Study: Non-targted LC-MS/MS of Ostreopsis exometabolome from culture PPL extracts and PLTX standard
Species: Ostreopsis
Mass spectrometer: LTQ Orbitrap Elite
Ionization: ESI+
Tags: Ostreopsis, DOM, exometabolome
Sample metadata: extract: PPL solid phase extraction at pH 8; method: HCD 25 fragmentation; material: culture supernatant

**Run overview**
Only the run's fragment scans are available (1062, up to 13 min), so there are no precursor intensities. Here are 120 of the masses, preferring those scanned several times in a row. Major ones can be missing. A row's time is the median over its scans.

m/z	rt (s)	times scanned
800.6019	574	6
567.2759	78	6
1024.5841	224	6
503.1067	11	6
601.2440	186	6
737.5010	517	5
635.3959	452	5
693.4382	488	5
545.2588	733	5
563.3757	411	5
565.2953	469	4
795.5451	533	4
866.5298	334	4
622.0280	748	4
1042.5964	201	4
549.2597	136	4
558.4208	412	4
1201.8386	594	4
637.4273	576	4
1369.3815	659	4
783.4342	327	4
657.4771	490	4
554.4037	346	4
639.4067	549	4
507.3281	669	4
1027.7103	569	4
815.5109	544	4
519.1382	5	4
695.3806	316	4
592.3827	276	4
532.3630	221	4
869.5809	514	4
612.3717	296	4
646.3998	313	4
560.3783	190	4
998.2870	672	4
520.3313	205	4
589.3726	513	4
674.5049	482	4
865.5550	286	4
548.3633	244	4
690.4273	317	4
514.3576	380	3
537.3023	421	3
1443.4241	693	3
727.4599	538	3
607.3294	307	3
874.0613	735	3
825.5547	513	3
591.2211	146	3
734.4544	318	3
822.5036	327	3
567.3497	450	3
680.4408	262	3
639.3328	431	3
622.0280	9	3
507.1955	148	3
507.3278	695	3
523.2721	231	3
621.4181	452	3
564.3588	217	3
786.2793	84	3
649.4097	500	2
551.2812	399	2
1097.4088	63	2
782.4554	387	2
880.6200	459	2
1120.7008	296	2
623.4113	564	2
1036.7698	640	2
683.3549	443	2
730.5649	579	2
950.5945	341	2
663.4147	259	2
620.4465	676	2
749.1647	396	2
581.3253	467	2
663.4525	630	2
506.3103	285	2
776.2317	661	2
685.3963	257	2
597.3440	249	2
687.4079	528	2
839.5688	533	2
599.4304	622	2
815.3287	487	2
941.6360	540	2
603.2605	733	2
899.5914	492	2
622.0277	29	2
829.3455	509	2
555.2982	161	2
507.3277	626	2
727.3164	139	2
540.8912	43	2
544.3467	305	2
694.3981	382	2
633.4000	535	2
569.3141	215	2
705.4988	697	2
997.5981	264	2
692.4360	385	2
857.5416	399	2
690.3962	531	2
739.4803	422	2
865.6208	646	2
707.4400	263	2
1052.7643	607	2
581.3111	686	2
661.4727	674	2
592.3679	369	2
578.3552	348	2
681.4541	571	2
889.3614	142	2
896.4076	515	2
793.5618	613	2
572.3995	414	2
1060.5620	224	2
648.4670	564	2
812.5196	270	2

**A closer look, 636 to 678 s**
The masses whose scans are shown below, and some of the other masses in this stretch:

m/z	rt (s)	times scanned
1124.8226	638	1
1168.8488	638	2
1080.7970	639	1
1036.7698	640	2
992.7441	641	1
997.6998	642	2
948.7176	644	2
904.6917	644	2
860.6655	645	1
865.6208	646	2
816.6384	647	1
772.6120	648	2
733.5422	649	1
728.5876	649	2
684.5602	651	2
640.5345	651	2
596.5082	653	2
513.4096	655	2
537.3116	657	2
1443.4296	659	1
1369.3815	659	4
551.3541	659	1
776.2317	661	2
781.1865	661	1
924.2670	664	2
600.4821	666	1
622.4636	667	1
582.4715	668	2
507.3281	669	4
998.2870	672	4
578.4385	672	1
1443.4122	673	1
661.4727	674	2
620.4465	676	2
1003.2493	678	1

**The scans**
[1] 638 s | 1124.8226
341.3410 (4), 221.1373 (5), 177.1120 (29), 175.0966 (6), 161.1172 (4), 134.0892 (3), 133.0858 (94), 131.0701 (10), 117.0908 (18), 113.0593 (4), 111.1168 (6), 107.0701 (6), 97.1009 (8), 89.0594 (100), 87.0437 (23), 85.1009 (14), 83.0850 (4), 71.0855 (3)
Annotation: [M+NH4]+ of C56H114O20; a weak lead is CCCCCCCCCCCCCCCCCCOCCOCCOCCOCCOCCOCCOCCOCCOCCOCCOCCOCCOCCOCCOCCOCCOCCOCCOCCO or something close to it. Confidence 0.51.
Annotated peaks: 341.3410 C22H45O2+; 221.1373 C10H21O5+; 177.1120 C8H17O4+; 175.0966 C8H15O4+; 131.0701 C6H11O3+; 117.0908 C6H13O2+; 111.1168 C8H15+; 107.0701 C4H11O3+; 97.1009 C7H13+; 89.0594 C4H9O2+; 87.0437 C4H7O2+; 85.1009 C6H13+; 83.0850 C6H11+
Candidates for C56H114O20 [M+NH4]+, with the chance of each: CCCCCCCCCCCCCCCCCCOCCOCCOCCOCCOCCOCCOCCOCCOCCOCCOCCOCCOCCOCCOCCOCCOCCOCCOCCO: 41%; other: 59%

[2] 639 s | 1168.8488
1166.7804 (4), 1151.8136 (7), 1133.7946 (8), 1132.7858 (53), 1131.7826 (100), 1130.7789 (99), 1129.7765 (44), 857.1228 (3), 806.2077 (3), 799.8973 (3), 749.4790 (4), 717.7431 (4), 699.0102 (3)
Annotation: Best ion formula, uncertain: C58H122NO21+. This scan alone may not settle the call. Some main peaks are unassigned, so the spectrum may be mixed.

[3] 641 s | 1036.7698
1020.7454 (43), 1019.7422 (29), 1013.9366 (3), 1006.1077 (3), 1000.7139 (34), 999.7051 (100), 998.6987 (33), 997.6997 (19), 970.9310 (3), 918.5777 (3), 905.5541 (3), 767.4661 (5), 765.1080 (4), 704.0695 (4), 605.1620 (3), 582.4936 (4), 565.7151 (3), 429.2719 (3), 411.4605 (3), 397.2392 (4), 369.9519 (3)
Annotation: Best ion formula, uncertain: C52H110NO18+. This scan alone may not settle the call. Some main peaks are unassigned, so the spectrum may be mixed.

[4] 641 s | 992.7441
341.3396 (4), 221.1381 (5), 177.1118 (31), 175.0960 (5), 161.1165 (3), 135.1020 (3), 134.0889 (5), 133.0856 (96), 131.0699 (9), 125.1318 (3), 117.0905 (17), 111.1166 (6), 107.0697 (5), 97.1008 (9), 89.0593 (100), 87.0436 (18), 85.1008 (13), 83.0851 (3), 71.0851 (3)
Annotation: [M+NH4]+ of C50H102O17; a weak lead is CCCCCCCCCCCCCCCCCCOCCOCCOCCOCCOCCOCCOCCOCCOCCOCCOCCOCCOCCOCCOCCOCCO or something close to it. Confidence 0.52.
Annotated peaks: 221.1381 C10H21O5+; 177.1118 C8H17O4+; 175.0960 C8H15O4+; 131.0699 C6H11O3+; 117.0905 C6H13O2+; 111.1166 C8H15+; 107.0697 C4H11O3+; 97.1008 C7H13+; 89.0593 C4H9O2+; 87.0436 C4H7O2+; 85.1008 C6H13+

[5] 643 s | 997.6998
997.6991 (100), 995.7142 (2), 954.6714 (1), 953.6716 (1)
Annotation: Appears at about the same time as scan 4, and together they fit one molecule, C50H102O17, as [M+NH4]+ there and [M+Na]+ here. So this ion is probably C50H102NaO17+.

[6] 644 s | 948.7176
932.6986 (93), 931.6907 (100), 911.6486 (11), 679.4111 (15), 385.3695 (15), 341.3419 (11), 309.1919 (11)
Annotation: C48H102NO16+; most likely C48H98O16 as [M+NH4]+. No structure assigned. This scan alone may not settle the call. Confidence 0.83.
Annotated peaks: 931.6907 C48H99O16+ loss of NH3; 679.4111 C30H63O16+; 385.3695 C27H47N+•; 341.3419 C22H45O2+; 309.1919 C14H29O7+
Candidates for C48H98O16 [M+NH4]+, with the chance of each: CCCCCCCCCCCCCCCCCCOCCOCCOCCOCCOCCOCCOCCOCCOCCOCCOCCOCCOCCOCCOCCO: 39%; other: 61%

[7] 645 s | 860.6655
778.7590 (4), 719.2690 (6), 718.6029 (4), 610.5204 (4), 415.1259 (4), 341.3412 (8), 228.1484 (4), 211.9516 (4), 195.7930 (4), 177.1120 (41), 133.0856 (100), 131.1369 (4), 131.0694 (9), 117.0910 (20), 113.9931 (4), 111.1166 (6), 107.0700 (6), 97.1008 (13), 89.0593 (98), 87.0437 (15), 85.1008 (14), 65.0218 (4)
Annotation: [M+NH4]+ of C44H90O14; a weak lead is CCCCCCCCCCCCCCCCCCOCCOCCOCCOCCOCCOCCOCCOCCOCCOCCOCCOCCOCCO or something close to it. Confidence 0.58. Class: Organooxygen compounds.
Annotated peaks: 341.3412 C22H45O2+; 177.1120 C8H17O4+; 131.0694 C6H11O3+; 117.0910 C6H13O2+; 111.1166 C8H15+; 107.0700 C4H11O3+; 97.1008 C7H13+; 89.0593 C4H9O2+; 87.0437 C4H7O2+; 85.1008 C6H13+

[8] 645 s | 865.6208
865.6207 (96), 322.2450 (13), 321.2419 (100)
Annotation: Appears at about the same time as scan 7, and the two masses fit one molecule, C44H90O14, as [M+NH4]+ there and [M+Na]+ here. [M+Na]+ of C44H90O14; a weak lead is CCCCCCCCCCCCCCCCCCOCCOCCOCCOCCOCCOCCOCCOCCOCCOCCOCCOCCOCCO or something close to it. Confidence 0.55. Class: Organooxygen compounds. Another ion of the same compound would help confirm this.
Annotated peaks: 865.6207 C44H90NaO14+ (precursor); 321.2419 C20H33O3+

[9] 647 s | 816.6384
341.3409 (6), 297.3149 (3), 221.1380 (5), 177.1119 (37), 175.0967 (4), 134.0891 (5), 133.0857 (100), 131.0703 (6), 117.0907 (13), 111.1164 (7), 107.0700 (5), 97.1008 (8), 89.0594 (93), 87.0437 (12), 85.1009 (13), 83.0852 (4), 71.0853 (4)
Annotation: C42H90NO13+; most likely C42H86O13 as [M+NH4]+. No structure assigned. Confidence 0.96. Class: Organooxygen compounds.
Annotated peaks: 341.3409 C22H45O2+; 221.1380 C10H21O5+; 177.1119 C8H17O4+; 131.0703 C6H11O3+; 117.0907 C6H13O2+; 111.1164 C8H15+; 107.0700 C4H11O3+; 97.1008 C7H13+; 89.0594 C4H9O2+; 87.0437 C4H7O2+; 85.1009 C6H13+

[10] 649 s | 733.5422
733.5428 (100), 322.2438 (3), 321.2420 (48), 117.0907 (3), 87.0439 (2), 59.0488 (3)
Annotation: C38H78NaO11+; most likely C38H78O11 as [M+Na]+. No structure assigned. Confidence 0.92. Class: Organooxygen compounds. Another ion of the same compound would help confirm this.
Annotated peaks: 733.5428 C38H78NaO11+ (precursor); 321.2420 C20H33O3+; 117.0907 C6H13O2+; 59.0488 C3H7O+

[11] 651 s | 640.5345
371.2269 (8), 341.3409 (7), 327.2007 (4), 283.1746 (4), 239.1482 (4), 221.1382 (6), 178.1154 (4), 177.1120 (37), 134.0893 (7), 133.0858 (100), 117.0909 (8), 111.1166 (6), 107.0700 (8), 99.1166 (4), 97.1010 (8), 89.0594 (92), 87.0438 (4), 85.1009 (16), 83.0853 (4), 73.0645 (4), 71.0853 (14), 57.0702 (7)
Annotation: [M+NH4]+ of C34H70O9; a weak lead is CCCCCCCCCCCCCCCCCCOCCOCCOCCOCCOCCOCCOCCOCCO or something close to it. Confidence 0.62. Class: Organooxygen compounds.
Annotated peaks: 371.2269 C16H35O9+; 341.3409 C22H45O2+; 327.2007 C14H31O8+; 283.1746 C12H27O7+; 117.0909 C6H13O2+; 111.1166 C8H15+; 107.0700 C4H11O3+; 97.1010 C7H13+; 87.0438 C4H7O2+; 85.1009 C6H13+; 83.0853 C6H11+; 73.0645 C4H9O+; 71.0853 C5H11+; 57.0702 C4H9+

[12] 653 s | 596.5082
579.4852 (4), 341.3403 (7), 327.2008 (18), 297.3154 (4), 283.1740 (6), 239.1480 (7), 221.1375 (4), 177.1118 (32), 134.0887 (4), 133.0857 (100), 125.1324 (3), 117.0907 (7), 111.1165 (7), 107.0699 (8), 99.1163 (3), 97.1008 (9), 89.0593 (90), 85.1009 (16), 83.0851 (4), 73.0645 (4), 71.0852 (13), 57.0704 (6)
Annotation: [M+NH4]+ of C32H66O8; a weak lead is CCCCCCCCCCCCCCCCCCOCCOCCOCCOCCOCCOCCOCCO or something close to it. Confidence 0.50. Class: Organooxygen compounds.
Annotated peaks: 327.2008 C14H31O8+; 283.1740 C12H27O7+; 239.1480 C10H23O6+; 117.0907 C6H13O2+; 111.1165 C8H15+; 107.0699 C4H11O3+; 97.1008 C7H13+; 85.1009 C6H13+; 83.0851 C6H11+; 73.0645 C4H9O+; 71.0852 C5H11+; 57.0704 C4H9+

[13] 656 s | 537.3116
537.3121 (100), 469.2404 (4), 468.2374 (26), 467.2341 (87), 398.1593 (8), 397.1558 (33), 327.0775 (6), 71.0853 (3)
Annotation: [M+H]+ of C33H45O4P; a weak lead is tris[4-(2-methylbutan-2-yl)phenyl] phosphate, CCC(C)(C)c1ccc(OP(=O)(Oc2ccc(C(C)(C)CC)cc2)Oc2ccc(C(C)(C)CC)cc2)cc1 or something close to it. Confidence 0.50.
Annotated peaks: 537.3121 C33H46O4P+ (precursor); 467.2341 C28H36O4P+ loss of C5H10; 397.1558 C23H26O4P+ loss of C10H20; 327.0775 C18H16O4P+
Candidates for C33H45O4P [M+H]+, with the chance of each: tris[4-(2-methylbutan-2-yl)phenyl] phosphate, CCC(C)(C)c1ccc(OP(=O)(Oc2ccc(C(C)(C)CC)cc2)Oc2ccc(C(C)(C)CC)cc2)cc1: 42%; tris[2-(2-methylbutan-2-yl)phenyl] phosphate, CCC(C)(C)c1ccccc1OP(=O)(Oc1ccccc1C(C)(C)CC)Oc1ccccc1C(C)(C)CC: 10%; other: 48%

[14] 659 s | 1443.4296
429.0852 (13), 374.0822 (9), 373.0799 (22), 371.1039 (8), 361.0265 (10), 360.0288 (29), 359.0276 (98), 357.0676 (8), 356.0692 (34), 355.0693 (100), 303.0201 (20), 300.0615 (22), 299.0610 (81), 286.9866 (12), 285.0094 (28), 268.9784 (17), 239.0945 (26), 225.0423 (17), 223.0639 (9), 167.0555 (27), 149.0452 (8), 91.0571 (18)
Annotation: Likely siloxane background ion. Confidence 0.95.

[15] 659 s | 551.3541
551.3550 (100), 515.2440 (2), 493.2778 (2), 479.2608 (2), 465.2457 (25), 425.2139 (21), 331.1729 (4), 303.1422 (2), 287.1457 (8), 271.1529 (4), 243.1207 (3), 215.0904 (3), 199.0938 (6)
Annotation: C29H52NaO8+; most likely C29H52O8 as [M+Na]+. No structure assigned. Confidence 0.96. Class: Benzene and substituted derivatives.
Annotated peaks: 551.3550 C29H52NaO8+ (precursor); 493.2778 C25H42NaO8+ loss of C4H10; 479.2608 C24H40NaO8+ loss of C5H12; 465.2457 C23H38NaO8+ loss of C6H14; 425.2139 C20H34NaO8+ loss of C9H18; 287.1457 C12H24NaO6+; 271.1529 C14H23O5+; 243.1207 C10H20NaO5+; 215.0904 C10H15O5+; 199.0938 C8H16NaO4+

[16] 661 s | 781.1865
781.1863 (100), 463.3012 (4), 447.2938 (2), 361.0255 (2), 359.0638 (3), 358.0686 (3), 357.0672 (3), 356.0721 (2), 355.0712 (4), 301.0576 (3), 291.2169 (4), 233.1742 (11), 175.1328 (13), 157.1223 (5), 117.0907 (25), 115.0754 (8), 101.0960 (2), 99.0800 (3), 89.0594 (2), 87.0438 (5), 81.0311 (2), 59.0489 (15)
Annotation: Low-mass fragments fit 157.1223 C9H17O2+, 117.0907 C6H13O2+, 115.0754 C6H11O2+, 101.0960 C6H13O+, 89.0594 C4H9O2+, 87.0438 C4H7O2+, 59.0489 C3H7O+.

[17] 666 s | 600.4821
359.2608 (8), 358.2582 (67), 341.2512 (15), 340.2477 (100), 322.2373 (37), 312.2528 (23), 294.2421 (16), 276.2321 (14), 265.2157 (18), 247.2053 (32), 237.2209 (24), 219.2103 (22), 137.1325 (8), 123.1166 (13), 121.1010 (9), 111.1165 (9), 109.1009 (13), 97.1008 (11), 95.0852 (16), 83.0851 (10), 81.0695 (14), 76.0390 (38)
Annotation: C34H66NO7+; most likely C34H65NO7 as [M+H]+. No structure assigned. Confidence 0.99. Class: Carboxylic acids and derivatives.
Annotated peaks: 358.2582 C19H36NO5+; 340.2477 C19H34NO4+; 322.2373 C19H32NO3+; 312.2528 C18H34NO3+; 294.2421 C18H32NO2+; 276.2321 C18H30NO+; 265.2157 C17H29O2+; 247.2053 C17H27O+; 237.2209 C16H29O+; 219.2103 C16H27+; 137.1325 C10H17+; 123.1166 C9H15+; 121.1010 C9H13+; 111.1165 C8H15+; 109.1009 C8H13+; 97.1008 C7H13+; 95.0852 C7H11+; 83.0851 C6H11+; 81.0695 C6H9+; 76.0390 C2H6NO2+

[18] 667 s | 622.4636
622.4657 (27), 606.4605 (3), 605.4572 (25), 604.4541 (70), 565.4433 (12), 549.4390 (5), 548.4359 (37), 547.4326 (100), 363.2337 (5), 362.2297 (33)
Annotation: Elutes with scan 17, and the two masses fit one molecule, C34H65NO7, as [M+H]+ there and [M+Na]+ here. So this ion is probably C34H65NNaO7+.
Annotated peaks: 622.4657 C34H65NNaO7+ (precursor); 604.4541 C34H63NNaO6+ loss of H2O; 547.4326 C32H60NaO5+ loss of C2H5NO2; 362.2297 C19H33NNaO4+

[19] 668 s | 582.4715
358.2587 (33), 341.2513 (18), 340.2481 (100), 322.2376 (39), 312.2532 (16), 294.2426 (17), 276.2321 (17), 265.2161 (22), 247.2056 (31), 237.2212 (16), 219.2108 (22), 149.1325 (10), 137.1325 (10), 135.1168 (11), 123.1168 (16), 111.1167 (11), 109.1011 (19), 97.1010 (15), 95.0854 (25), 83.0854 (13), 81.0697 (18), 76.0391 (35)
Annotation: Elutes with scan 17, and together they fit one molecule, C34H65NO7, as [M+H]+ there and [M+H-H2O]+ here. So this ion is probably C34H64NO6+.
Annotated peaks: 358.2587 C19H36NO5+; 340.2481 C19H34NO4+; 322.2376 C19H32NO3+; 312.2532 C18H34NO3+; 294.2426 C18H32NO2+; 276.2321 C18H30NO+; 265.2161 C17H29O2+; 247.2056 C17H27O+; 237.2212 C16H29O+; 219.2108 C16H27+; 149.1325 C11H17+; 137.1325 C10H17+; 135.1168 C10H15+; 123.1168 C9H15+; 111.1167 C8H15+; 109.1011 C8H13+; 97.1010 C7H13+; 95.0854 C7H11+; 83.0854 C6H11+; 81.0697 C6H9+; 76.0391 C2H6NO2+

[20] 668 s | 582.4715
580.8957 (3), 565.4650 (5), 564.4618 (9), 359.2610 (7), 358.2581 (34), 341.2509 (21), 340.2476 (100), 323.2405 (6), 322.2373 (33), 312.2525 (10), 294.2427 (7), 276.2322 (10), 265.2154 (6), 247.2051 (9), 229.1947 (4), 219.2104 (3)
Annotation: Elutes with scan 17, and the two masses fit one molecule, C34H65NO7, as [M+H]+ there and [M+H-H2O]+ here. So this ion is probably C34H64NO6+.
Annotated peaks: 564.4618 C34H62NO5+ loss of H2O; 358.2581 C19H36NO5+; 340.2476 C19H34NO4+; 322.2373 C19H32NO3+; 312.2525 C18H34NO3+; 294.2427 C18H32NO2+; 276.2322 C18H30NO+; 265.2154 C17H29O2+; 247.2051 C17H27O+

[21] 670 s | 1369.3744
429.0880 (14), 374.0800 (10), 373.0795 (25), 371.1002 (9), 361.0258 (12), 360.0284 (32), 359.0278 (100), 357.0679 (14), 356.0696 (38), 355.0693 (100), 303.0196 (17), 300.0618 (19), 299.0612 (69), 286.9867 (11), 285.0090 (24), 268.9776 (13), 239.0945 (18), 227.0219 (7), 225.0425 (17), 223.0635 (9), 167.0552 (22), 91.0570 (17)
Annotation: Likely siloxane background ion. Confidence 0.95.

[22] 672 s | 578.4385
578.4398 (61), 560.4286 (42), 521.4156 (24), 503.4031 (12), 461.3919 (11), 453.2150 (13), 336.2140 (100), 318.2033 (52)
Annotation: Losses from the precursor: H2O to 560.4286.

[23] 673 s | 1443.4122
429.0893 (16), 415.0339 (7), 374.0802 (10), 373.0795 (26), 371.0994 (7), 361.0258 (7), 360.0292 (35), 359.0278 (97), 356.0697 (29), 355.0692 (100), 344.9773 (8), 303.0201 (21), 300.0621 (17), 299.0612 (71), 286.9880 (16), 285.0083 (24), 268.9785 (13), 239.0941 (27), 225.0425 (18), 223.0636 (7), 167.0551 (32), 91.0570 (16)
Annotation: Likely siloxane background ion. Confidence 0.95.

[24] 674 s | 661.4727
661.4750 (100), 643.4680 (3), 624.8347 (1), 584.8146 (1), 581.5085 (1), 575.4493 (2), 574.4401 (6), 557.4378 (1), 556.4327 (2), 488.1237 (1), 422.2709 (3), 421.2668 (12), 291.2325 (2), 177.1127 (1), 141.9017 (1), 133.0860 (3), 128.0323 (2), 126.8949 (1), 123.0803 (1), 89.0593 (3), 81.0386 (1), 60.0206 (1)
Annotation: Best ion formula, uncertain: C36H66N2NaO7+. This scan alone may not settle the call. Confidence 0.80.
Annotated peaks: 661.4750 C36H66N2NaO7+ (precursor); 421.2668 C21H38N2NaO5+; 291.2325 C19H31O2+; 128.0323 C3H7NNaO3+; 123.0803 C8H11O+
Candidates for C36H66N2O7 [M+Na]+, with the chance of each: CC(C)CCCCCCCC=CCCC(=O)OC(CCCCCCCCCCC(C)C)CC(=O)NCC(=O)NC(CO)C(=O)O: 27%; CCCCCC=CCCCCCCCC(=O)OC(CCCCCCCC)CCCCCCC(=O)NCC(=O)NC(CO)C(=O)O: 6%; CCCCC=CCCCCCCCC(=O)OC(CCCCCCCC)CCCCCCCC(=O)NCC(=O)NC(CO)C(=O)O: 3%; other: 64%

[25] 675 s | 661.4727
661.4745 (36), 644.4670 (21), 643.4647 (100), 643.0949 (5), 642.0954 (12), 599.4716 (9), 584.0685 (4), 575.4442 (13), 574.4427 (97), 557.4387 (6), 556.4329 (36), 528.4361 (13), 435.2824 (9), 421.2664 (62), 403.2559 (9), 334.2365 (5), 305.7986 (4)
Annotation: C36H66N2NaO7+; most likely C36H66N2O7 as [M+Na]+. No structure assigned. Confidence 0.95. Class: Carboxylic acids and derivatives.
Annotated peaks: 661.4745 C36H66N2NaO7+ (precursor); 643.4647 C36H64N2NaO6+ loss of H2O; 528.4361 C32H59NNaO3+ loss of C4H7NO4; 421.2664 C21H38N2NaO5+; 403.2559 C21H36N2NaO4+; 334.2365 C20H32NO3+
Candidates for C36H66N2O7 [M+Na]+, with the chance of each: CC(C)CCCCCCCC=CCCC(=O)OC(CCCCCCCCCCC(C)C)CC(=O)NCC(=O)NC(CO)C(=O)O: 53%; CCCCCC=CCCCCCCCC(=O)OC(CCCCCCCC)CCCCCCC(=O)NCC(=O)NC(CO)C(=O)O: 13%; other: 34%

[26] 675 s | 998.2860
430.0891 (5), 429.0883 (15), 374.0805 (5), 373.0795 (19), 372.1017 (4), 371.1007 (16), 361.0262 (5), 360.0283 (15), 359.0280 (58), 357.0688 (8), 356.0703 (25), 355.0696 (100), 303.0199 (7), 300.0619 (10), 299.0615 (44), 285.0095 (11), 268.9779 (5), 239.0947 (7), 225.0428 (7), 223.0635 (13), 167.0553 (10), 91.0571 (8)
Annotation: Likely siloxane background ion. Confidence 0.95.

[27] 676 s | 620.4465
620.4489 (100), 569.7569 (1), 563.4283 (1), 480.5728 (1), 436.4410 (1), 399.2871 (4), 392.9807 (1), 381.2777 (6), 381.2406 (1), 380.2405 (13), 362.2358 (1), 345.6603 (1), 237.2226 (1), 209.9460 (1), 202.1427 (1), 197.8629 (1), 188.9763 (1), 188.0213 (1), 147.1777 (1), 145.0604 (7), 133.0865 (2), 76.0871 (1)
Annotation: Low-mass fragments fit 145.0604 C5H9N2O3+, 76.0871 C2H10N3+.

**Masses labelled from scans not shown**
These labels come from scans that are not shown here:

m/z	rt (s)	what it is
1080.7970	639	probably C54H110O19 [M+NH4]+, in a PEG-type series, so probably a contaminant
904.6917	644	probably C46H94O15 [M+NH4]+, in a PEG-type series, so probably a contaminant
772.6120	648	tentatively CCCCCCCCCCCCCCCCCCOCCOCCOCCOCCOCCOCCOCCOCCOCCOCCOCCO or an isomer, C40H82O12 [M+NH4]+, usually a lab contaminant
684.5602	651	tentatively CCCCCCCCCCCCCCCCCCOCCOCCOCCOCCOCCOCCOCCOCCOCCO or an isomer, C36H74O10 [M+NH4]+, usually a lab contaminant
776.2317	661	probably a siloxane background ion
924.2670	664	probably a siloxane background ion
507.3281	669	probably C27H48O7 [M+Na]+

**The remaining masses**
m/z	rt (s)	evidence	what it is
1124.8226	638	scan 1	tentatively CCCCCCCCCCCCCCCCCCOCCOCCOCCOCCOCCOCCOCCOCCOCCOCCOCCOCCOCCOCCOCCOCCOCCOCCOCCO or an isomer, C56H114O20 [M+NH4]+, usually a lab contaminant
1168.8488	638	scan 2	tentatively C58H122NO21+ (the spectrum may be mixed), in a PEG-type series, so probably a contaminant
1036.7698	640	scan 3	tentatively C52H110NO18+ (the spectrum may be mixed), in a PEG-type series, so probably a contaminant
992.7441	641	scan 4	tentatively CCCCCCCCCCCCCCCCCCOCCOCCOCCOCCOCCOCCOCCOCCOCCOCCOCCOCCOCCOCCOCCOCCO or an isomer, C50H102O17 [M+NH4]+, usually a lab contaminant
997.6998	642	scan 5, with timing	probably [M+Na]+ of the molecule that gives 992.7441 (C50H102O17), usually a lab contaminant
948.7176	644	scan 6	probably C48H98O16 [M+NH4]+, in a PEG-type series, so probably a contaminant
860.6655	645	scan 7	tentatively CCCCCCCCCCCCCCCCCCOCCOCCOCCOCCOCCOCCOCCOCCOCCOCCOCCOCCOCCO or an isomer, C44H90O14 [M+NH4]+, usually a lab contaminant
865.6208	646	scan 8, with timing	probably [M+Na]+ of the molecule that gives 860.6655 (C44H90O14), usually a lab contaminant
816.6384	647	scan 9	probably C42H86O13 [M+NH4]+, in a PEG-type series, so probably a contaminant
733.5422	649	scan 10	probably C38H78O11 [M+Na]+
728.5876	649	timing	probably [M+NH4]+ of the molecule that gives 733.5422 (C38H78O11)
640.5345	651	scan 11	tentatively CCCCCCCCCCCCCCCCCCOCCOCCOCCOCCOCCOCCOCCOCCO or an isomer, C34H70O9 [M+NH4]+, usually a lab contaminant
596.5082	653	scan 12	tentatively CCCCCCCCCCCCCCCCCCOCCOCCOCCOCCOCCOCCOCCO or an isomer, C32H66O8 [M+NH4]+, usually a lab contaminant
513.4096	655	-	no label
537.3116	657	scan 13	tentatively tris[4-(2-methylbutan-2-yl)phenyl] phosphate or an isomer, C33H45O4P [M+H]+, usually a lab contaminant
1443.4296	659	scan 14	probably a siloxane background ion
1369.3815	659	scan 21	probably a siloxane background ion
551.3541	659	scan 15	probably C29H52O8 [M+Na]+
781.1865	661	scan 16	no label
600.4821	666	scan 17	probably C34H65NO7 [M+H]+
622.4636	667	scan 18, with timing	probably [M+Na]+ of the molecule that gives 600.4821 (C34H65NO7)
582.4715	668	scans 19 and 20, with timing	probably [M+H-H2O]+ of the molecule that gives 600.4821 (C34H65NO7)
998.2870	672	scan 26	probably a siloxane background ion
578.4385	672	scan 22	no label
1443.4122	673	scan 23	probably a siloxane background ion
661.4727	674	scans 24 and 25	probably C36H66N2O7 [M+Na]+
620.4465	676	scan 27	no label
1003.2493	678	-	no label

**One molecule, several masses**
- At 641 s, 2 masses probably come from one molecule, tentatively CCCCCCCCCCCCCCCCCCOCCOCCOCCOCCOCCOCCOCCOCCOCCOCCOCCOCCOCCOCCOCCOCCO or an isomer (C50H102O17), usually a lab contaminant: 992.7441 [M+NH4]+ and 997.6998 [M+Na]+.
- At 645 s, 2 masses probably come from one molecule, tentatively CCCCCCCCCCCCCCCCCCOCCOCCOCCOCCOCCOCCOCCOCCOCCOCCOCCOCCOCCO or an isomer (C44H90O14), usually a lab contaminant: 860.6655 [M+NH4]+ and 865.6208 [M+Na]+.
- At 649 s, 2 masses probably come from one molecule, C38H78O11: 733.5422 [M+Na]+ and 728.5876 [M+NH4]+.
- At 666 s, 3 masses probably come from one molecule, C34H65NO7: 600.4821 [M+H]+, 622.4636 [M+Na]+ and 582.4715 [M+H-H2O]+.